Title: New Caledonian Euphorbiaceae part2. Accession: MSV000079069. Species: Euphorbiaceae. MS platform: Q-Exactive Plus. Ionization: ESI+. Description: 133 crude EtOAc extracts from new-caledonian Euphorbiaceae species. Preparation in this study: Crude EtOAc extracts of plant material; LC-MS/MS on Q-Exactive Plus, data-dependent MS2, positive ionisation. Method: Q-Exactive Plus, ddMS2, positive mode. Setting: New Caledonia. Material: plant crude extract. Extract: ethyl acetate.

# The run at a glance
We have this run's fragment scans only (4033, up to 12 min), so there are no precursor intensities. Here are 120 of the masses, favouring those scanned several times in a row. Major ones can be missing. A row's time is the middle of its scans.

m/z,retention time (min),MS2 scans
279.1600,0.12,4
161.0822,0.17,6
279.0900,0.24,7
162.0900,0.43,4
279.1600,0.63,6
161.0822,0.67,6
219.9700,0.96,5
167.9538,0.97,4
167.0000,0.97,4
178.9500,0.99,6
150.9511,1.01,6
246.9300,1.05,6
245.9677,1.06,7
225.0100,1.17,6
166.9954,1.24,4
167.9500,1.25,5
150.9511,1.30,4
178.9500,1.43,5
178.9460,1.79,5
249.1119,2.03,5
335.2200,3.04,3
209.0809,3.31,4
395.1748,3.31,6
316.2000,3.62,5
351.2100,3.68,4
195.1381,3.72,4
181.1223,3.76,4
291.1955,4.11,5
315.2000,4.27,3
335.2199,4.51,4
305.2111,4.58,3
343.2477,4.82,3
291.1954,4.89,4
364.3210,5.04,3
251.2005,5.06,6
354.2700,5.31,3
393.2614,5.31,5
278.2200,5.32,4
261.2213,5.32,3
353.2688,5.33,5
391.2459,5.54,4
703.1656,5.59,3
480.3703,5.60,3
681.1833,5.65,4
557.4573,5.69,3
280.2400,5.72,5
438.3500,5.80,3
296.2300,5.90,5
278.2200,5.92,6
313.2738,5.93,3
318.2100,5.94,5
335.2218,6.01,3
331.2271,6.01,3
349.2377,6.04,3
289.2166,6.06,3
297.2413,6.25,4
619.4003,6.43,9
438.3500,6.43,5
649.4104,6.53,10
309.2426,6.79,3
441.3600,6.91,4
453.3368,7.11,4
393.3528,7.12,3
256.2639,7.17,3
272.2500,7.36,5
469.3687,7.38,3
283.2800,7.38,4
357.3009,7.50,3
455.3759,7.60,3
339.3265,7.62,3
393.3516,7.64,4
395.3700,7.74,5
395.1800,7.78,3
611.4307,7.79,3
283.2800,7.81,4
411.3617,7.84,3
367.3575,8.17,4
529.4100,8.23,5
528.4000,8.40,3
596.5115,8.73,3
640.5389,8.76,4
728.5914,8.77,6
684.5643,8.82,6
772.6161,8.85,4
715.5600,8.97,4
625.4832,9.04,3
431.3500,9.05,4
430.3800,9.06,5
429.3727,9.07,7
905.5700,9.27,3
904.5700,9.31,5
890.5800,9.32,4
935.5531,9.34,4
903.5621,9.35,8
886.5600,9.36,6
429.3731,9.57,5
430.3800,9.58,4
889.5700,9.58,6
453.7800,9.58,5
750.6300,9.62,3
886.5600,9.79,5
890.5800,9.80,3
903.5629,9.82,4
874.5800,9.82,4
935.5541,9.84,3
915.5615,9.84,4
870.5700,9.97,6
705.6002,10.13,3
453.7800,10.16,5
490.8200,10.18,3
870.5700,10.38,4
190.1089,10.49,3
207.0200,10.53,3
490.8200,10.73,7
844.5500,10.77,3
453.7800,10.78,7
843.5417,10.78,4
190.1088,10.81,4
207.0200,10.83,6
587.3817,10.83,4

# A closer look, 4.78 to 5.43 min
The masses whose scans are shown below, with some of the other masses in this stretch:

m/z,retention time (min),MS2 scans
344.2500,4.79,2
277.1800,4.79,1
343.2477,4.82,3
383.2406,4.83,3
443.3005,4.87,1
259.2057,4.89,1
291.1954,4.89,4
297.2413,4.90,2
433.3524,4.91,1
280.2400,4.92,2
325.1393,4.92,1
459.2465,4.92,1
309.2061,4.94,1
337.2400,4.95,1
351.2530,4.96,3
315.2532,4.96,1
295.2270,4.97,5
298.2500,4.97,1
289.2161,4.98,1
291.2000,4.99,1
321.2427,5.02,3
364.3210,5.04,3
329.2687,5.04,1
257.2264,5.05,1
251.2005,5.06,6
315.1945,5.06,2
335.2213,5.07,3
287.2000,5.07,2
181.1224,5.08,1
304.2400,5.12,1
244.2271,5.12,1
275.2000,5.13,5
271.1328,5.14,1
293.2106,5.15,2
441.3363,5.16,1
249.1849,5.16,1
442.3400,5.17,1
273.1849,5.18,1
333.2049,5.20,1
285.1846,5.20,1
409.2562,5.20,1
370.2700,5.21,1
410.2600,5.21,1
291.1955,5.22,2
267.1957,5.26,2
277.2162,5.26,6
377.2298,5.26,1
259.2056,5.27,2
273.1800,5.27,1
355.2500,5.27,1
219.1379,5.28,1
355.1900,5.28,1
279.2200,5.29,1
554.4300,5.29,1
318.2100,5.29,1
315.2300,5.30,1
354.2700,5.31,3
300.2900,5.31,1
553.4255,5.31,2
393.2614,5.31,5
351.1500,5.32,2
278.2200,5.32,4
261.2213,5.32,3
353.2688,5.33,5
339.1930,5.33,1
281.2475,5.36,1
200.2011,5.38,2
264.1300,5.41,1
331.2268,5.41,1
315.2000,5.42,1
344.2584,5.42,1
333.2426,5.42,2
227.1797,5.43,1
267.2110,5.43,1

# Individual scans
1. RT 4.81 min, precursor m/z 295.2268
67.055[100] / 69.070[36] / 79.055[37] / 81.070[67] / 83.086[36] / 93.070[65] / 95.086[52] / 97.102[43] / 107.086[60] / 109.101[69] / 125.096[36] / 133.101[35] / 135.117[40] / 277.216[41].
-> C18H30O3, seen as [M+H]+: FA 18:3;O.
Peak assignments: 67.055 = C5H7+ | 69.070 = C5H9+ | 79.055 = C6H7+ | 81.070 = C6H9+ | 83.086 = C6H11+ | 93.070 = C7H9+ | 95.086 = C7H11+ | 97.102 = C7H13+ | 107.086 = C8H11+ | 109.101 = C8H13+ | 125.096 = C8H13O+ | 277.216 = C18H29O2+ (loss of H2O)

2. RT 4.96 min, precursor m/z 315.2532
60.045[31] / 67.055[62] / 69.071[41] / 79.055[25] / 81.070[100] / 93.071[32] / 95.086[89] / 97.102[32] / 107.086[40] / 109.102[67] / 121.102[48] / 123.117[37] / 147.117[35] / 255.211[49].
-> By mass alone: 109.102 C8H13+, 107.086 C8H11+, 97.102 C7H13+, 95.086 C7H11+, 93.071 C7H9+, 81.070 C6H9+, 79.055 C6H7+, 69.071 C5H9+, 67.055 C5H7+, 60.045 C2H6NO+.

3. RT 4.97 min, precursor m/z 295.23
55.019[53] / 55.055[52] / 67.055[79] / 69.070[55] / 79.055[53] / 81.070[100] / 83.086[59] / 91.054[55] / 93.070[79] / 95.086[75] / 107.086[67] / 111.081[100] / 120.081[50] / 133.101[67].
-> By mass alone: 95.086 C7H11+, 93.070 C7H9+, 91.054 C7H7+, 83.086 C6H11+, 81.070 C6H9+, 79.055 C6H7+, 69.070 C5H9+, 67.055 C5H7+, 55.055 C4H7+, 55.019 C3H3O+. Possible markers: 91.054 (benzyl or tropylium).

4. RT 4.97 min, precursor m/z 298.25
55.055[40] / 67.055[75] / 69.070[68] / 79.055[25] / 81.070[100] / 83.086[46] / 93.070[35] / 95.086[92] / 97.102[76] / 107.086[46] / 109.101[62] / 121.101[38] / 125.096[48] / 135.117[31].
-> By mass alone: 125.096 C8H13O+, 109.101 C8H13+, 107.086 C8H11+, 97.102 C7H13+, 95.086 C7H11+, 93.070 C7H9+, 83.086 C6H11+, 81.070 C6H9+, 79.055 C6H7+, 69.070 C5H9+, 67.055 C5H7+, 55.055 C4H7+.

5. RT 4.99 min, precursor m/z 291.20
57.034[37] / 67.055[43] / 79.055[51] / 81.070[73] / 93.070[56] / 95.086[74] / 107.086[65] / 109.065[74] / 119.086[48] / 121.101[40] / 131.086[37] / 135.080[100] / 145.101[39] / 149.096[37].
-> By mass alone: 81.070 C6H9+, 79.055 C6H7+, 67.055 C5H7+, 57.034 C3H5O+.

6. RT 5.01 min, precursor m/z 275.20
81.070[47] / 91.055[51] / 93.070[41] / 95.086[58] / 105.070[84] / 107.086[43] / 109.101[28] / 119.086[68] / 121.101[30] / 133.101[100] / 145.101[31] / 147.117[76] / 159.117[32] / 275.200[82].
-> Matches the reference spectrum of FA 18:4;O: C18H28O3, ion [M+H-H2O]+.
Peak assignments: 81.070 = C6H9+ | 91.055 = C7H7+ | 93.070 = C7H9+ | 95.086 = C7H11+ | 105.070 = C8H9+ | 107.086 = C8H11+ | 109.101 = C8H13+ | 119.086 = C9H11+ | 145.101 = C11H13+ | 159.117 = C12H15+ | 275.200 = precursor

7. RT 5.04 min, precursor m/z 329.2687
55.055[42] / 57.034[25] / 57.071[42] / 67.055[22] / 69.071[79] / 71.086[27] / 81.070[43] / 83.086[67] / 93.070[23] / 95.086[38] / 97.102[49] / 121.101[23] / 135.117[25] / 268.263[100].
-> By mass alone: 97.102 C7H13+, 95.086 C7H11+, 93.070 C7H9+, 83.086 C6H11+, 81.070 C6H9+, 71.086 C5H11+, 69.071 C5H9+, 67.055 C5H7+, 57.071 C4H9+, 57.034 C3H5O+, 55.055 C4H7+.

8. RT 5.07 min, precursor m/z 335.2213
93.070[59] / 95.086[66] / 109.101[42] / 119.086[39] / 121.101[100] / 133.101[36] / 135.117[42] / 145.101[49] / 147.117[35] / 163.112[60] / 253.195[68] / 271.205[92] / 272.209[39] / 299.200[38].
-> Level 3: C20H30O4 | [M+H]+ | C=CC1(C)CC(O)C2(CCC3C(C)(C(=O)O)CCCC3(C)C2=O)C1 or isomer.
Peak assignments: 109.101 = C8H13+ | 119.086 = C9H11+ | 145.101 = C11H13+ | 163.112 = C11H15O+ | 253.195 = C19H25+ | 271.205 = C19H27O+ (loss of CH2O2 + H2O) | 299.200 = C20H27O2+ (loss of 2 H2O)

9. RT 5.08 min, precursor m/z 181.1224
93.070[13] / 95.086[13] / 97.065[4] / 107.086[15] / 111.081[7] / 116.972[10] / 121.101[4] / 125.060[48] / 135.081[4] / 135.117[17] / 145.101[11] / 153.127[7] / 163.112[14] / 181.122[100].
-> Level 3: C11H16O2 | [M+H]+ | Dihydroactinidiolide or isomer | CC1(C)CCCC2(C)OC(=O)C=C12.
Peak assignments: 93.070 = C7H9+ (loss of C4H8O2) | 95.086 = C7H11+ (loss of C4H6O2) | 97.065 = C6H9O+ (loss of C5H8O) | 107.086 = C8H11+ (loss of C3H6O2) | 125.060 = C7H9O2+ (loss of C4H8) | 145.101 = C11H13+ (loss of 2 H2O) | 153.127 = C10H17O+ (loss of CO) | 163.112 = C11H15O+ (loss of H2O) | 181.122 = precursor

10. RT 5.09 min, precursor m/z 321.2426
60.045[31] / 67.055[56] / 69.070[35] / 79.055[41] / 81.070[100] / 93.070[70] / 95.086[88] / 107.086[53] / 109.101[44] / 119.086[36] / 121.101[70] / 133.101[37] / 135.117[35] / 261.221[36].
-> By mass alone: 119.086 C9H11+, 109.101 C8H13+, 107.086 C8H11+, 95.086 C7H11+, 93.070 C7H9+, 81.070 C6H9+, 79.055 C6H7+, 69.070 C5H9+, 67.055 C5H7+, 60.045 C2H6NO+.

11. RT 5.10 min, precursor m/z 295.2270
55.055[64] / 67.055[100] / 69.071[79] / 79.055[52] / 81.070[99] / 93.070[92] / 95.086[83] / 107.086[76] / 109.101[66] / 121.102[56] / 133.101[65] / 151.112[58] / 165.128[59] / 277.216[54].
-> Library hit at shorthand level: FA 18:3;O | C18H30O3 | [M+H]+.
Peak assignments: 55.055 = C4H7+ | 67.055 = C5H7+ | 69.071 = C5H9+ | 79.055 = C6H7+ | 81.070 = C6H9+ | 93.070 = C7H9+ | 95.086 = C7H11+ | 107.086 = C8H11+ | 109.101 = C8H13+ | 151.112 = C10H15O+ | 165.128 = C11H17O+ | 277.216 = C18H29O2+ (loss of H2O)

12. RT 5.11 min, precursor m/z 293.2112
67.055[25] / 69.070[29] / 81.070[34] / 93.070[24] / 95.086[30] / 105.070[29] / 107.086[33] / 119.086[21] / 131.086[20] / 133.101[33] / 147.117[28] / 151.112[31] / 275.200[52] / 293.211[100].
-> [M+H-2H2O]+ of FA 18:2;O3, C18H32O5; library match, given at the level the spectrum supports.
Peak assignments: 67.055 = C5H7+ | 69.070 = C5H9+ | 81.070 = C6H9+ | 93.070 = C7H9+ | 95.086 = C7H11+ | 105.070 = C8H9+ | 107.086 = C8H11+ | 119.086 = C9H11+ | 131.086 = C10H11+ | 151.112 = C10H15O+ | 275.200 = C18H27O2+ (loss of H2O) | 293.211 = precursor

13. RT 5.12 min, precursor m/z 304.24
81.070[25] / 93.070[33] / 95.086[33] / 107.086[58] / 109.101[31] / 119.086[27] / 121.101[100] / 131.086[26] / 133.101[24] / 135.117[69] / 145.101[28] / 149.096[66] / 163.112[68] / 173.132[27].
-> By mass alone: 173.132 C13H17+, 145.101 C11H13+, 131.086 C10H11+, 119.086 C9H11+, 109.101 C8H13+, 107.086 C8H11+, 95.086 C7H11+, 93.070 C7H9+, 81.070 C6H9+.

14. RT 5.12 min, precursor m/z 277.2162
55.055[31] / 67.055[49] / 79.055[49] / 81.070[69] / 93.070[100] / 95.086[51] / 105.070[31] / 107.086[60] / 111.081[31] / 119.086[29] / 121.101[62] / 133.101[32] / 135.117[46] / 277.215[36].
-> [M+H]+ of FA 18:4, C18H28O2; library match, given at the level the spectrum supports.
Peak assignments: 55.055 = C4H7+ | 67.055 = C5H7+ | 79.055 = C6H7+ | 81.070 = C6H9+ | 93.070 = C7H9+ | 95.086 = C7H11+ | 105.070 = C8H9+ | 107.086 = C8H11+ | 111.081 = C7H11O+ | 119.086 = C9H11+ | 277.215 = precursor

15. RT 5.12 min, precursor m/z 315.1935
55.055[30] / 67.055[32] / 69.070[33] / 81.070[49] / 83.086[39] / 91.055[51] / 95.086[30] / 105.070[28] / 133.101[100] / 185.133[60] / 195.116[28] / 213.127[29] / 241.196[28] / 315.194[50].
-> By mass alone: 105.070 C8H9+, 95.086 C7H11+, 91.055 C7H7+, 83.086 C6H11+, 81.070 C6H9+, 69.070 C5H9+, 67.055 C5H7+, 55.055 C4H7+. Possible markers: 91.055 (benzyl or tropylium).

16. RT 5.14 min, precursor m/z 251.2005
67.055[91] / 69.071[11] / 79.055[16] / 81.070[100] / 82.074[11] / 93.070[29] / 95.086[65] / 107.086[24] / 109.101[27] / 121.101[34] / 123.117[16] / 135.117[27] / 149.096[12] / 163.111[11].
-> C16H26O2, [M+H]+: Sclareolide or an isomer (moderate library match). CC1(C)CCCC2(C)C1CCC1(C)OC(=O)CC12.
Peak assignments: 67.055 = C5H7+ | 69.071 = C5H9+ | 79.055 = C6H7+ | 81.070 = C6H9+ | 93.070 = C7H9+ | 95.086 = C7H11+ | 107.086 = C8H11+ | 109.101 = C8H13+

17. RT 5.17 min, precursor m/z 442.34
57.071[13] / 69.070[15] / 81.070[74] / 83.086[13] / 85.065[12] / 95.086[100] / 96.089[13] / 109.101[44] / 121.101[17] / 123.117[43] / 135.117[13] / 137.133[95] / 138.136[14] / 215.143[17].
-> Composition C29H45O3+; not identified further. The selected precursor is its M+1 isotope peak. (p = 0.97)

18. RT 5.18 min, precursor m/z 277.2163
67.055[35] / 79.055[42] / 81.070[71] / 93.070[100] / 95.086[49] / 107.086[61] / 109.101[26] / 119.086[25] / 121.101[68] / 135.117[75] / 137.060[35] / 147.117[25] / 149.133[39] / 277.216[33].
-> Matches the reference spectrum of FA 18:3;O: C18H30O3, ion [M+H-H2O]+.
Peak assignments: 67.055 = C5H7+ | 79.055 = C6H7+ | 81.070 = C6H9+ | 93.070 = C7H9+ | 95.086 = C7H11+ | 107.086 = C8H11+ | 109.101 = C8H13+ | 119.086 = C9H11+ | 137.060 = C8H9O2+ | 149.133 = C11H17+ | 277.216 = precursor

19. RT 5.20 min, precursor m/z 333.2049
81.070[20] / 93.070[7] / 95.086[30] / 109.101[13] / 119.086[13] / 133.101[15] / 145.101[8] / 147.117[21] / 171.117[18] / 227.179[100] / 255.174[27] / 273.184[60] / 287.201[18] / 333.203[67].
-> By mass alone: 171.117 C13H15+, 145.101 C11H13+, 119.086 C9H11+, 109.101 C8H13+, 95.086 C7H11+, 93.070 C7H9+, 81.070 C6H9+.

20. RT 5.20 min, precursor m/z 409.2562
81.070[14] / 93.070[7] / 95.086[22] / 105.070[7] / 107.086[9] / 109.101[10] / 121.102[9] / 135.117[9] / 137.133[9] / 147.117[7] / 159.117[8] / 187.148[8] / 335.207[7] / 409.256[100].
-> By mass alone: 159.117 C12H15+, 137.133 C10H17+, 109.101 C8H13+, 107.086 C8H11+, 105.070 C8H9+, 95.086 C7H11+, 93.070 C7H9+, 81.070 C6H9+.

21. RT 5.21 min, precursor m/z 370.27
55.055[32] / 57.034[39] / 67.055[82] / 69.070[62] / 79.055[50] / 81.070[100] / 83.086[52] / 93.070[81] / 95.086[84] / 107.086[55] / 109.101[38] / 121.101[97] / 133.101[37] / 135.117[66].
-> By mass alone: 109.101 C8H13+, 107.086 C8H11+, 95.086 C7H11+, 93.070 C7H9+, 83.086 C6H11+, 81.070 C6H9+, 79.055 C6H7+, 69.070 C5H9+, 67.055 C5H7+, 57.034 C3H5O+, 55.055 C4H7+.

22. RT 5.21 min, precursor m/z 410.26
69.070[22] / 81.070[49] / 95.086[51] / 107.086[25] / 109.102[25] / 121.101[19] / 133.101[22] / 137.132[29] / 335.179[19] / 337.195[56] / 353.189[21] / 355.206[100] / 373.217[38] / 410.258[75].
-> By mass alone: 137.132 C10H17+, 109.102 C8H13+, 107.086 C8H11+, 95.086 C7H11+, 81.070 C6H9+, 69.070 C5H9+.

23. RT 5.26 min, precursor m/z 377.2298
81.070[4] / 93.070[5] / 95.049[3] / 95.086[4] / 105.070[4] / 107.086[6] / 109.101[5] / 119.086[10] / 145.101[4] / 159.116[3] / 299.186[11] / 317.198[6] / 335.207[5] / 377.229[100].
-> By mass alone: 145.101 C11H13+, 119.086 C9H11+, 109.101 C8H13+, 107.086 C8H11+, 105.070 C8H9+, 95.086 C7H11+, 95.049 C6H7O+, 93.070 C7H9+, 81.070 C6H9+.

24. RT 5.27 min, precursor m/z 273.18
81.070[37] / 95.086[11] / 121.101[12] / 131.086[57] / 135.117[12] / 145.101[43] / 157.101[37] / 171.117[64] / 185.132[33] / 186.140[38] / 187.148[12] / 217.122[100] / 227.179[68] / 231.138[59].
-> By mass alone: 95.086 C7H11+, 81.070 C6H9+.

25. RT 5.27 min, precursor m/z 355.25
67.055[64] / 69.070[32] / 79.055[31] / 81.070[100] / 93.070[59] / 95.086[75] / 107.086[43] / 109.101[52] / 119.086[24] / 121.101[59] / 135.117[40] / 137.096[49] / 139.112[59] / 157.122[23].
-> By mass alone: 119.086 C9H11+, 109.101 C8H13+, 107.086 C8H11+, 95.086 C7H11+, 93.070 C7H9+, 81.070 C6H9+, 79.055 C6H7+, 69.070 C5H9+, 67.055 C5H7+.

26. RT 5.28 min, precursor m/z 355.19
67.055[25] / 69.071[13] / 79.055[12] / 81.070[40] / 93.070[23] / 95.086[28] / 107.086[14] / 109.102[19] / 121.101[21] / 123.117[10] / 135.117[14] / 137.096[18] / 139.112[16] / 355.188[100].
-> By mass alone: 109.102 C8H13+, 107.086 C8H11+, 95.086 C7H11+, 93.070 C7H9+, 81.070 C6H9+, 79.055 C6H7+, 69.071 C5H9+, 67.055 C5H7+.

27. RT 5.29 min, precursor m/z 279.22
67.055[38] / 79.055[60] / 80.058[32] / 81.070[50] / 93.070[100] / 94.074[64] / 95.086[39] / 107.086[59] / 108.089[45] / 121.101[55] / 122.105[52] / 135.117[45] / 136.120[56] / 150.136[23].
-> By mass alone: 79.055 C6H7+, 67.055 C5H7+.

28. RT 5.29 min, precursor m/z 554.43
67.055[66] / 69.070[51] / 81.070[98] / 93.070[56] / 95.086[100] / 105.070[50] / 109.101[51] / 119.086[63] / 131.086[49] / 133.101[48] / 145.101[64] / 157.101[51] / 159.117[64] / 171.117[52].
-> By mass alone: 171.117 C13H15+, 159.117 C12H15+, 157.101 C12H13+, 145.101 C11H13+, 131.086 C10H11+, 119.086 C9H11+, 109.101 C8H13+, 105.070 C8H9+, 95.086 C7H11+, 93.070 C7H9+, 81.070 C6H9+, 69.070 C5H9+, 67.055 C5H7+.

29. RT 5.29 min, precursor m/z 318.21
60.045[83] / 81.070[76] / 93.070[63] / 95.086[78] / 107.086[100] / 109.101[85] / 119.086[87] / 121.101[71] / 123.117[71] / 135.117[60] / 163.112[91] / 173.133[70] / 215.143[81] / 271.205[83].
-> By mass alone: 109.101 C8H13+, 107.086 C8H11+, 95.086 C7H11+, 93.070 C7H9+, 81.070 C6H9+, 60.045 C2H6NO+.

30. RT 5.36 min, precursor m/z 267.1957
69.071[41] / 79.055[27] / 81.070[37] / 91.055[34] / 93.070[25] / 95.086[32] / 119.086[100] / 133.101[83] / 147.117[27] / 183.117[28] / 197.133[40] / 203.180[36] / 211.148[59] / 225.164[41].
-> By mass alone: 119.086 C9H11+, 95.086 C7H11+, 93.070 C7H9+, 91.055 C7H7+, 81.070 C6H9+, 79.055 C6H7+, 69.071 C5H9+. Possible markers: 91.055 (benzyl or tropylium).

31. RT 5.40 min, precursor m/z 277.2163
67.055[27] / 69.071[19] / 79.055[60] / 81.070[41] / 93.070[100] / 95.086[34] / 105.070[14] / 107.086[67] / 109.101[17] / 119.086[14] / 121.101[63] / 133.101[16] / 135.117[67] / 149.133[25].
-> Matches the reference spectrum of FA 18:3;O: C18H30O3, ion [M+H-H2O]+.
Peak assignments: 67.055 = C5H7+ | 69.071 = C5H9+ | 79.055 = C6H7+ | 81.070 = C6H9+ | 93.070 = C7H9+ | 95.086 = C7H11+ | 105.070 = C8H9+ | 107.086 = C8H11+ | 109.101 = C8H13+ | 119.086 = C9H11+ | 149.133 = C11H17+

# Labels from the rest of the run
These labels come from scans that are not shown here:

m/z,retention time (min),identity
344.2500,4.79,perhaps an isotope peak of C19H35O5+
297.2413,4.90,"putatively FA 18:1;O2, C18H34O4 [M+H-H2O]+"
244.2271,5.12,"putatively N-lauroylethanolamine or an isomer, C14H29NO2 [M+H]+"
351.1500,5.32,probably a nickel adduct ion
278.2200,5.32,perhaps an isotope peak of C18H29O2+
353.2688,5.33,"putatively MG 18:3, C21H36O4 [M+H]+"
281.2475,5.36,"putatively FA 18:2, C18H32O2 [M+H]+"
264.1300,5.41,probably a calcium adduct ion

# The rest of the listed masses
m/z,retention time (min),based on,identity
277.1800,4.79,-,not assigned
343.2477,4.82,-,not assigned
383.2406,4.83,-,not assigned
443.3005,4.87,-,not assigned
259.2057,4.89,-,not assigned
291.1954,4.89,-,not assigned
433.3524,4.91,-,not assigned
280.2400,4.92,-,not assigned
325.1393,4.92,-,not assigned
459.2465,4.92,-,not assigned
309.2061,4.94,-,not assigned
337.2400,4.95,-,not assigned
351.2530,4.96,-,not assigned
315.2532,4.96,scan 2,not assigned
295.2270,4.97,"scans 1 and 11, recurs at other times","putatively FA 18:3;O, C18H30O3 [M+H]+ (perhaps background, or a peak's tail)"
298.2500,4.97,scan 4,not assigned
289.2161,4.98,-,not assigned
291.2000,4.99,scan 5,not assigned
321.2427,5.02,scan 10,not assigned
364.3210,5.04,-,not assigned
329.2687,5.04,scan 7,not assigned
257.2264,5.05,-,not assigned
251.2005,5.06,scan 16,"tentatively Sclareolide or an isomer, C16H26O2 [M+H]+"
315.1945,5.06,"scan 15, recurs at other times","not assigned (perhaps background, or a peak's tail)"
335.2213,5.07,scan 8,"tentatively C=CC1(C)CC(O)C2(CCC3C(C)(C(=O)O)CCCC3(C)C2=O)C1 or an isomer, C20H30O4 [M+H]+"
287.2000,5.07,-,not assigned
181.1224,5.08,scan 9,"tentatively Dihydroactinidiolide or an isomer, C11H16O2 [M+H]+"
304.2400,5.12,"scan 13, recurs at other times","not assigned (perhaps background, or a peak's tail)"
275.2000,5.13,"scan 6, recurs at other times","putatively FA 18:4;O, C18H28O3 [M+H-H2O]+ (perhaps background, or a peak's tail)"
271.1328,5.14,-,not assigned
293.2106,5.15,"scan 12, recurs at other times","putatively FA 18:2;O3, C18H32O5 [M+H-2H2O]+ (perhaps background, or a peak's tail)"
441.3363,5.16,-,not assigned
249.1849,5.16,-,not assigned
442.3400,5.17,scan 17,perhaps an isotope peak of C29H45O3+
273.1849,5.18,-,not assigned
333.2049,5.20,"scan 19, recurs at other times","not assigned (perhaps background, or a peak's tail)"
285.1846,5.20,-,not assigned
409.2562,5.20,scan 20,not assigned
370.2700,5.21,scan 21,not assigned
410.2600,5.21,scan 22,not assigned
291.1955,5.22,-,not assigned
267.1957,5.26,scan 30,not assigned
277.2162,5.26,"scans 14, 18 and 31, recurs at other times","putatively FA 18:4, C18H28O2 [M+H]+ (perhaps background, or a peak's tail)"
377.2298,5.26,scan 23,not assigned
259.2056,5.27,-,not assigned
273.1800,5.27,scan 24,not assigned
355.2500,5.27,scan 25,not assigned
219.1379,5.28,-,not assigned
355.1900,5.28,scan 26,not assigned
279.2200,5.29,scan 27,not assigned
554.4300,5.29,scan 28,not assigned
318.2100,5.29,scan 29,not assigned
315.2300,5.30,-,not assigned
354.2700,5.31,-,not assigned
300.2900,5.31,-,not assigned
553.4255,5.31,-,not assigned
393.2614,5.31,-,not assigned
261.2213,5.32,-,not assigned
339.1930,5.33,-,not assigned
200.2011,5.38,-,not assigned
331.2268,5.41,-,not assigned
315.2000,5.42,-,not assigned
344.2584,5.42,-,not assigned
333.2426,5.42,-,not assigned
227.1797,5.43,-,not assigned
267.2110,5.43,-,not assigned